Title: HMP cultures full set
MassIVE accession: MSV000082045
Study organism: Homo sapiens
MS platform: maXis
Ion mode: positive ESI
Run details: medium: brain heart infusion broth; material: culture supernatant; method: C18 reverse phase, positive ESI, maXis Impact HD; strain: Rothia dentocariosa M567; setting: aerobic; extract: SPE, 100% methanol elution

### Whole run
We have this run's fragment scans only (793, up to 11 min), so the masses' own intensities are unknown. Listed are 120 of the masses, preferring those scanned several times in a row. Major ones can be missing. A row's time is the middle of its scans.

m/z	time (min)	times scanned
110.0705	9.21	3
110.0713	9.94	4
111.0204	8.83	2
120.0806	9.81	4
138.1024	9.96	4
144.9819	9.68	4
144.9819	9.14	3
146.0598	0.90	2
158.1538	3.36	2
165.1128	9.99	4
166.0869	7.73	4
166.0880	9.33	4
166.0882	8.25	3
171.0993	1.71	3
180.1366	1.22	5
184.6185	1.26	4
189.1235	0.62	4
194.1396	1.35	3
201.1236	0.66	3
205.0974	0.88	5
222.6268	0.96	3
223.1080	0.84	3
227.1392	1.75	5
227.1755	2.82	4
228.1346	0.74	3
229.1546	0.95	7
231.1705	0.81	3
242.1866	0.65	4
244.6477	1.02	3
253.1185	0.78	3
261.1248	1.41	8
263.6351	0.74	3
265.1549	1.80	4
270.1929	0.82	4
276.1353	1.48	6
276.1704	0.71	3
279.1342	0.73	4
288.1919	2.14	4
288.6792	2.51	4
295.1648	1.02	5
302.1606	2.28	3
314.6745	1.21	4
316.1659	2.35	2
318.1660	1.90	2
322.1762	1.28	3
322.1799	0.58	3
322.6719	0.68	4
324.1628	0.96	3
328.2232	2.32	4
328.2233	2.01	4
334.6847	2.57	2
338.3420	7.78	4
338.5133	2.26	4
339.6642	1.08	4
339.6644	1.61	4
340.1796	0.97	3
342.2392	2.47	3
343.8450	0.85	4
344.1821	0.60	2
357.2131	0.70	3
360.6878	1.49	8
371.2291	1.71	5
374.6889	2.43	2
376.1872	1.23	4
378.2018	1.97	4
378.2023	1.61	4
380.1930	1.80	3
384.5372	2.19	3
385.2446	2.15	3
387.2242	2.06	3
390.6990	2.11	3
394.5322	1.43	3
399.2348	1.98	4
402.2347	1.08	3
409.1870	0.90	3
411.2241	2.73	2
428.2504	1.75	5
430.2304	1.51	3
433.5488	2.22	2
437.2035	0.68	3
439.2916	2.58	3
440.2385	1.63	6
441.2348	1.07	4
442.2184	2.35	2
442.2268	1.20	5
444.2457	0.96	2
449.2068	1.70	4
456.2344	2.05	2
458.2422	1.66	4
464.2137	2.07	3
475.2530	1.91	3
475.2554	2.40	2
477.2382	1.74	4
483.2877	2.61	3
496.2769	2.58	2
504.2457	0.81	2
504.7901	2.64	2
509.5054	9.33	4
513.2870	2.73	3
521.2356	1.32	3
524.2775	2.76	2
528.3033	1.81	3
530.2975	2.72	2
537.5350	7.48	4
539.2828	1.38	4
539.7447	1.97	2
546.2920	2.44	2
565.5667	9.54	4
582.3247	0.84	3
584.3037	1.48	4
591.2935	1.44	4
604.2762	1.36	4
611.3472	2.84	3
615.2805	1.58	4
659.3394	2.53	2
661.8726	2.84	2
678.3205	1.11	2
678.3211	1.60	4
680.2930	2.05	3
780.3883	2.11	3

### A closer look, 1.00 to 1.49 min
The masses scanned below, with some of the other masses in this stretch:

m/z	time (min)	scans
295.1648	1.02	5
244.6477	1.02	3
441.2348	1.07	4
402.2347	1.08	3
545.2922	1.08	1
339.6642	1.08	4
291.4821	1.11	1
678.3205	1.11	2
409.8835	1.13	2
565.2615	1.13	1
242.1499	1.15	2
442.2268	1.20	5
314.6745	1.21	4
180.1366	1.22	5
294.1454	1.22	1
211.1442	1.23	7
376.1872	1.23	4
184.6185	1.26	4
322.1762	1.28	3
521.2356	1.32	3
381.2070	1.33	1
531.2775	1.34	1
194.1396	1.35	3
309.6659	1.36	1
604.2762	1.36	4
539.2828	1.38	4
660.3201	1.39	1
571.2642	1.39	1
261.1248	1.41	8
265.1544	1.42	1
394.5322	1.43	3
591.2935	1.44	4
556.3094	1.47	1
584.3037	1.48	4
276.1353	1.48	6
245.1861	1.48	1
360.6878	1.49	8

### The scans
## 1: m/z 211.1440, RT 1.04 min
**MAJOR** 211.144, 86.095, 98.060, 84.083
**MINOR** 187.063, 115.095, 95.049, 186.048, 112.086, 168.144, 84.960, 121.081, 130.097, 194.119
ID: Ion C11H19N2O2+, likely [M+H]+ of C11H18N2O2; structure open.

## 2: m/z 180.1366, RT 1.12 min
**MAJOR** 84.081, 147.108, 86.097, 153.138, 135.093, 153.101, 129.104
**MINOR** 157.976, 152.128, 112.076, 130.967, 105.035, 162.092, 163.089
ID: Low-mass fragments fit 86.097 C5H12N+, 84.081 C5H10N+. No confident formula. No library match.

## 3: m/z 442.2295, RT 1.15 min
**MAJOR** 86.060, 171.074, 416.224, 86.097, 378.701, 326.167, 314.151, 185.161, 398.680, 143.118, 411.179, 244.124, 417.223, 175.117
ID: Low-mass fragments fit 143.118 C7H15N2O+, 86.097 C5H12N+, 86.060 C4H8NO+. No confident formula. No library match.

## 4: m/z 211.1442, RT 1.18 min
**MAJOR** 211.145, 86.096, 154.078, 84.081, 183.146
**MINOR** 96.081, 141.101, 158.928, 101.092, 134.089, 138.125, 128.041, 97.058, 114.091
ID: Ion C11H19N2O2+, likely [M+H]+ of C11H18N2O2; structure open. Likely class: Carboxylic acids and derivatives.
Chance of each structure for C11H18N2O2 [M+H]+: Cyclo(proline-leucine), CC(C)CC1NC(=O)C2CCCN2C1=O (0.21); CCCCC1NC(=O)C2CCCN2C1=O (0.03); other (0.76)
Peak assignments: 84.081: C5H10N+; 86.096: C5H12N+; 96.081: C6H10N+; 114.091: C6H12NO+ (C5H7NO lost); 141.101: C7H13N2O+ (C4H6O lost); 211.145: C11H19N2O2+ (precursor)

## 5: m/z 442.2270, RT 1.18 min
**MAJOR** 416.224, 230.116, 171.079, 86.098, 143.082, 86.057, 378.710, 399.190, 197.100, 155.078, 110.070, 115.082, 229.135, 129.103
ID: No confident formula. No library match.

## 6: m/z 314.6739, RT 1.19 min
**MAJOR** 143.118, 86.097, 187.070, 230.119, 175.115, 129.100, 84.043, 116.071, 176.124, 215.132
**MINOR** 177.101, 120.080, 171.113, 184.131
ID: Low-mass fragments fit 86.097 C5H12N+. No confident formula. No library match.

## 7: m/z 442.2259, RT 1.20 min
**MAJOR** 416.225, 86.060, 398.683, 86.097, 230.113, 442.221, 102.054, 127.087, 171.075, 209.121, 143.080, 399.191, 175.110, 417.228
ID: Low-mass fragments fit 127.087 C6H11N2O+, 102.054 C4H8NO2+, 86.097 C5H12N+, 86.060 C4H8NO+. No confident formula. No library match.

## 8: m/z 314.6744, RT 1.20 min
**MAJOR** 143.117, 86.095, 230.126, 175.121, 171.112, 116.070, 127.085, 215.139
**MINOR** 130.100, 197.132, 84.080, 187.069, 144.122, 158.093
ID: Low-mass fragments fit 86.095 C5H12N+, 84.080 C5H10N+. No confident formula. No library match.

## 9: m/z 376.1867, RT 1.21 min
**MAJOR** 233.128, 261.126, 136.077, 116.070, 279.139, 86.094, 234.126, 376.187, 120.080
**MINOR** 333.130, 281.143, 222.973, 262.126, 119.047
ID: [M+H]+ of C19H25N3O5; probably Pro-Tyr-Pro, O=C(NC(Cc1ccc(O)cc1)C(=O)N1CCCC1C(=O)O)C1CCCN1 or a near isomer.
Peak assignments: 116.070: C5H10NO2+; 233.128: C13H17N2O2+; 234.126: C17H16N+; 261.126: C17H15N3+•; 376.187: C19H26N3O5+ (precursor)

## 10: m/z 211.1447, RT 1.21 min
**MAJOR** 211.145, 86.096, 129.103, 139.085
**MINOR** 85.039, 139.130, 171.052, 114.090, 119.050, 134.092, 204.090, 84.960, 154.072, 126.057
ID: The ion is C11H19N2O2+. This scan alone may not settle the call.

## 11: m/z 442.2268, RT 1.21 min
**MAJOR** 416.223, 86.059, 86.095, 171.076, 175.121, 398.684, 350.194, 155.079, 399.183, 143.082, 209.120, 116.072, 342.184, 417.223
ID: Low-mass fragments fit 86.095 C5H12N+, 86.059 C4H8NO+. No confident formula. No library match.

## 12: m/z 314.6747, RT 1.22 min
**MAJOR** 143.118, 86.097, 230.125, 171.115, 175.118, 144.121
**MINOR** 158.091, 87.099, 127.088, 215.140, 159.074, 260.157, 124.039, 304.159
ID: Low-mass fragments fit 86.097 C5H12N+. No confident formula. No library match.

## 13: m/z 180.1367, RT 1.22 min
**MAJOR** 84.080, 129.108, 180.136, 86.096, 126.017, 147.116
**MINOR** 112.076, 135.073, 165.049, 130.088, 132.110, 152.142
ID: Best ion formula, uncertain: C11H18NO+. This scan alone may not settle the call.
Peak assignments: 84.080: C5H10N+ (C6H8O lost); 86.096: C5H12N+ (C6H6O lost); 112.076: C6H10NO+ (C5H8 lost); 152.142: C10H18N+ (CO lost); 180.136: C11H18NO+ (precursor)

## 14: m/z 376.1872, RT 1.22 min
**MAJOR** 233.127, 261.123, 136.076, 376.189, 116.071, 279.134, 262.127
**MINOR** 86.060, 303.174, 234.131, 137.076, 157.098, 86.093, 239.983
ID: [M+H]+ of C19H25N3O5; probably Pro-Tyr-Pro, O=C(NC(Cc1ccc(O)cc1)C(=O)N1CCCC1C(=O)O)C1CCCN1 or a near isomer.
Peak assignments: 86.060: C4H8NO+; 116.071: C5H10NO2+; 136.076: C8H10NO+; 233.127: C13H17N2O2+; 261.123: C14H17N2O3+; 279.134: C14H19N2O4+ (C5H7NO lost); 376.189: C19H26N3O5+ (precursor)

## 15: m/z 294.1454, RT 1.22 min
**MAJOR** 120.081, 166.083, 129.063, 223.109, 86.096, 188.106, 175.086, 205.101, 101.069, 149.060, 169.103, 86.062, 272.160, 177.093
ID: Ion C14H20N3O4+, likely [M+H]+ of C14H19N3O4; structure open. Likely class: Carboxylic acids and derivatives.
Chance of each structure for C14H19N3O4 [M+H]+: Ala-Gly-Phe, CC(N)C(=O)NCC(=O)NC(Cc1ccccc1)C(=O)O (0.29); CNCC(=O)NCC(=O)NC(Cc1ccccc1)C(=O)O (in silico) (0.04); Phe-Gly-Ala, CC(NC(=O)CNC(=O)C(N)Cc1ccccc1)C(=O)O (0.04); other (0.63)
Peak assignments: 86.096: C5H12N+; 149.060: C9H9O2+; 166.083: C4H12N3O4+; 175.086: C10H11N2O+; 188.106: C12H14NO+; 223.109: C11H15N2O3+ (C3H5NO lost)

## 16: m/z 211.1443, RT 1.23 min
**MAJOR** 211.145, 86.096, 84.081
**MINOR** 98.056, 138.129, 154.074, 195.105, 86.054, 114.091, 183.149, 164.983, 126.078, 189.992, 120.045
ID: Losses from the precursor: CO to 183.149. Low-mass fragments fit 86.096 C5H12N+, 84.081 C5H10N+. No confident formula. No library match.

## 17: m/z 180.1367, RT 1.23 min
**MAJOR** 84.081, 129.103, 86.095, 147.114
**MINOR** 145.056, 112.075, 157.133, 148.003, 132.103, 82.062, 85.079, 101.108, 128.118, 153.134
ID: Best ion formula, uncertain: C11H18NO+. This scan alone may not settle the call.
Peak assignments: 84.081: C5H10N+ (C6H8O lost); 86.095: C5H12N+ (C6H6O lost); 112.075: C6H10NO+ (C5H8 lost)

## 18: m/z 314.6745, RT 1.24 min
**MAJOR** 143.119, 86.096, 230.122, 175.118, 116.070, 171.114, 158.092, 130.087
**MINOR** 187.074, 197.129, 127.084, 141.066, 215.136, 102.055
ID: Low-mass fragments fit 102.055 C4H8NO2+, 86.096 C5H12N+. No confident formula. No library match.

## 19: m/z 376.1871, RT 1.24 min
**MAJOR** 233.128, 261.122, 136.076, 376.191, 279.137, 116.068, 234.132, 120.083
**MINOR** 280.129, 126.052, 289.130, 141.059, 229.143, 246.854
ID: [M+H]+ of C19H25N3O5; probably Pro-Tyr-Pro, O=C(NC(Cc1ccc(O)cc1)C(=O)N1CCCC1C(=O)O)C1CCCN1 or a near isomer.
Peak assignments: 136.076: C8H10NO+; 229.143: C12H21O4+; 233.128: C13H17N2O2+; 261.122: C14H17N2O3+; 279.137: C17H17N3O+•; 280.129: C13H18N3O4+ (C6H8O lost)

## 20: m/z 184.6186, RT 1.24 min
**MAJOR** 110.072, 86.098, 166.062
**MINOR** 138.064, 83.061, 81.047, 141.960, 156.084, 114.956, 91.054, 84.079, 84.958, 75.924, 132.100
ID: No confident formula. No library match.

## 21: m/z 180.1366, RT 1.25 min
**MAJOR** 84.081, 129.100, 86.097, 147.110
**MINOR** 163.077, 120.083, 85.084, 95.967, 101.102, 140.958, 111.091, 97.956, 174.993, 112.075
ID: Low-mass fragments fit 86.097 C5H12N+, 84.081 C5H10N+. No confident formula. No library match.

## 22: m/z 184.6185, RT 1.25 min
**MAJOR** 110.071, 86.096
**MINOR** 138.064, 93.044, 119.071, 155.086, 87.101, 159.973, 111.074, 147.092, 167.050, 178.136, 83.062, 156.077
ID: No confident formula. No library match.

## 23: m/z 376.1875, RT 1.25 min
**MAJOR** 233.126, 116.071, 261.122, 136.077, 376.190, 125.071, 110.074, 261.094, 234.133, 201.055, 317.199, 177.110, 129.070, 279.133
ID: Best ion formula, uncertain: C19H26N3O5+.
Chance of each structure for C19H25N3O5 [M+H]+: Pro-Tyr-Pro, O=C(NC(Cc1ccc(O)cc1)C(=O)N1CCCC1C(=O)O)C1CCCN1 (0.19); Tyr-Pro-Pro, NC(Cc1ccc(O)cc1)C(=O)N1CCCC1C(=O)N1CCCC1C(=O)O (0.08); O=C(NC(Cc1ccccc1O)C(=O)N1CCCC1C(=O)O)C1CCCN1 (in silico) (0.04); O=C(NC(Cc1cccc(O)c1)C(=O)N1CCCC1C(=O)O)C1CCCN1 (in silico) (0.03); other (0.66)
Peak assignments: 116.071: C5H10NO2+; 125.071: C6H9N2O+; 129.070: C10H9+; 201.055: C12H9O3+; 234.133: C10H20NO5+; 261.122: C14H17N2O3+; 279.133: C14H19N2O4+ (C5H7NO lost); 376.190: C19H26N3O5+ (precursor)

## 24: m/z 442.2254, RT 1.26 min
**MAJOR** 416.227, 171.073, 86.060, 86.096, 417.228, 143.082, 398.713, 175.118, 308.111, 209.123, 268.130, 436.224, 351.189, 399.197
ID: Low-mass fragments fit 86.096 C5H12N+, 86.060 C4H8NO+. No confident formula. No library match.

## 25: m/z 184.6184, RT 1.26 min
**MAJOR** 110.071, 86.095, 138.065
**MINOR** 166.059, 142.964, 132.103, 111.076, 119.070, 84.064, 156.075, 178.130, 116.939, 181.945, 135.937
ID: No confident formula. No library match.

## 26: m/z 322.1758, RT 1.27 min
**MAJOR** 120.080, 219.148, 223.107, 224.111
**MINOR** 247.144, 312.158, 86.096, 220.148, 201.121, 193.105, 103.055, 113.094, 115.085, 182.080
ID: [M+H]+ of C16H23N3O4; probably Val-Phe-Gly, CC(C)C(N)C(=O)NC(Cc1ccccc1)C(=O)NCC(=O)O or a near isomer. Likely class: Polypeptides.
Peak assignments: 86.096: C5H12N+; 115.085: C5H11N2O+; 182.080: C9H12NO3+; 219.148: C13H19N2O+; 223.107: C11H15N2O3+ (C5H9NO lost); 247.144: C14H19N2O2+ (C2H5NO2 lost)

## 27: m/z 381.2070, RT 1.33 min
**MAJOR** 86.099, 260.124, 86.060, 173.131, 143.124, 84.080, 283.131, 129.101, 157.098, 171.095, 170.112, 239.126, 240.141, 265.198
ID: Low-mass fragments fit 86.060 C4H8NO+, 84.080 C5H10N+. No confident formula. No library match.

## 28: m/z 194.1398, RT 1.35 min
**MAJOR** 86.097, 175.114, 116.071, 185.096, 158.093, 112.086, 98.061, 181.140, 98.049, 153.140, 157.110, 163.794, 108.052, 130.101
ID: Best ion formula, uncertain: C8H20NO4+. This scan alone may not settle the call. Some main peaks are unassigned, so the spectrum may be mixed.

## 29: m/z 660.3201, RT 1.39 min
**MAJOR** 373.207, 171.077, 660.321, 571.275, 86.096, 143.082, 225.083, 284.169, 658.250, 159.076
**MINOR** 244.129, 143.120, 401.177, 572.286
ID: Ion C27H46N7O12+, likely [M+H]+ of C27H45N7O12; structure open. This scan alone may not settle the call.
Peak assignments: 86.096: C5H12N+; 143.082: C6H11N2O2+; 159.076: C6H11N2O3+; 171.077: C10H9N3+•; 225.083: C5H13N4O6+; 660.321: C27H46N7O12+ (precursor)

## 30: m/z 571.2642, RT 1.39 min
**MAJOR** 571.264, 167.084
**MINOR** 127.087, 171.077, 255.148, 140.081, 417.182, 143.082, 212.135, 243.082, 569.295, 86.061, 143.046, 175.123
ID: Low-mass fragments fit 127.087 C6H11N2O+. No confident formula. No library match.

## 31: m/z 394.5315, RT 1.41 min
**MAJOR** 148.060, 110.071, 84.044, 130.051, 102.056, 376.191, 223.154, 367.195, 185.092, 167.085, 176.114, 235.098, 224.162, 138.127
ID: Low-mass fragments fit 138.127 C9H16N+, 84.044 C4H6NO+. No confident formula. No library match.

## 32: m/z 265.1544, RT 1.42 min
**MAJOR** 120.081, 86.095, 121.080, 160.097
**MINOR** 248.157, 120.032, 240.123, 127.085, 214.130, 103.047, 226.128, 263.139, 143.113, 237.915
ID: Ion C14H21N2O3+, likely [M+H]+ of C14H20N2O3; structure open. Likely class: Carboxylic acids and derivatives.
Chance of each structure for C14H20N2O3 [M+H]+: Phenylalanylvaline, CC(C)C(NC(=O)C(N)Cc1ccccc1)C(=O)O (0.14); other (0.86)
Peak assignments: 86.095: C5H12N+; 127.085: C6H11N2O+; 160.097: C7H14NO3+

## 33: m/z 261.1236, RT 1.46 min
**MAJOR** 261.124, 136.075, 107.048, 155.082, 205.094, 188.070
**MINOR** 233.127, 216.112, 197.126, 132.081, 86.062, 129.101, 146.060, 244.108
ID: [M+H]+ of C14H16N2O3; a weak lead is cyclo(tyrosyl-prolyl), O=C1NC(Cc2ccc(O)cc2)C(=O)N2CCCC12 or something close to it.
Peak assignments: 107.048: C7H7O+; 129.101: C6H13N2O+; 132.081: C9H10N+; 136.075: C8H10NO+; 146.060: C9H8NO+; 155.082: C7H11N2O2+; 188.070: C11H10NO2+ (C3H7NO lost); 233.127: C13H17N2O2+ (CO lost); 261.124: C14H17N2O3+ (precursor)

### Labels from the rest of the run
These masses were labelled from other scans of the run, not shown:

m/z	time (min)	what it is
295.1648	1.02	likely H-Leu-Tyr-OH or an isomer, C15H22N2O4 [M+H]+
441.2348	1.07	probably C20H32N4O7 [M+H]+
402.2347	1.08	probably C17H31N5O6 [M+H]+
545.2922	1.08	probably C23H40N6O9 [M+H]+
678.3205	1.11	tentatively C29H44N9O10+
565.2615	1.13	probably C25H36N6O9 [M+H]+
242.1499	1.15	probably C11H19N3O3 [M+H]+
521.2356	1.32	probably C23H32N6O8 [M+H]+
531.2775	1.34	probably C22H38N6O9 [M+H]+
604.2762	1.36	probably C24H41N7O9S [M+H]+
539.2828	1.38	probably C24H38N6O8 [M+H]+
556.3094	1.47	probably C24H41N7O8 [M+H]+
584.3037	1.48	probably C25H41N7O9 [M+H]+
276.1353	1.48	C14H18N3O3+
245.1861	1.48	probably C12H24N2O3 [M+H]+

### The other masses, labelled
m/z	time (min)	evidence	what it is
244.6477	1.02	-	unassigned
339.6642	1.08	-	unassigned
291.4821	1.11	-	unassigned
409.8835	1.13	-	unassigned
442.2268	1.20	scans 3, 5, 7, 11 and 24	unassigned
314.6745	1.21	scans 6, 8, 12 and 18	unassigned
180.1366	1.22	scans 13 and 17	tentatively C11H18NO+
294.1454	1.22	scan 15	probably C14H19N3O4 [M+H]+
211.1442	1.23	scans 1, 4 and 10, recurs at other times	probably C11H18N2O2 [M+H]+ (perhaps background, or a peak's tail)
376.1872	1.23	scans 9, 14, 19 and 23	likely Pro-Tyr-Pro or an isomer, C19H25N3O5 [M+H]+
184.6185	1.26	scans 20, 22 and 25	unassigned
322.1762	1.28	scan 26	likely Val-Phe-Gly or an isomer, C16H23N3O4 [M+H]+
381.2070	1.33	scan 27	unassigned
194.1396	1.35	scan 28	tentatively C8H20NO4+ (the spectrum may be mixed)
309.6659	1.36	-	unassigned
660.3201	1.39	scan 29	probably C27H45N7O12 [M+H]+
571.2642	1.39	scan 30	unassigned
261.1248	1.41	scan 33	tentatively cyclo(tyrosyl-prolyl) or an isomer, C14H16N2O3 [M+H]+
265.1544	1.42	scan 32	probably C14H20N2O3 [M+H]+
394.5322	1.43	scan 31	unassigned
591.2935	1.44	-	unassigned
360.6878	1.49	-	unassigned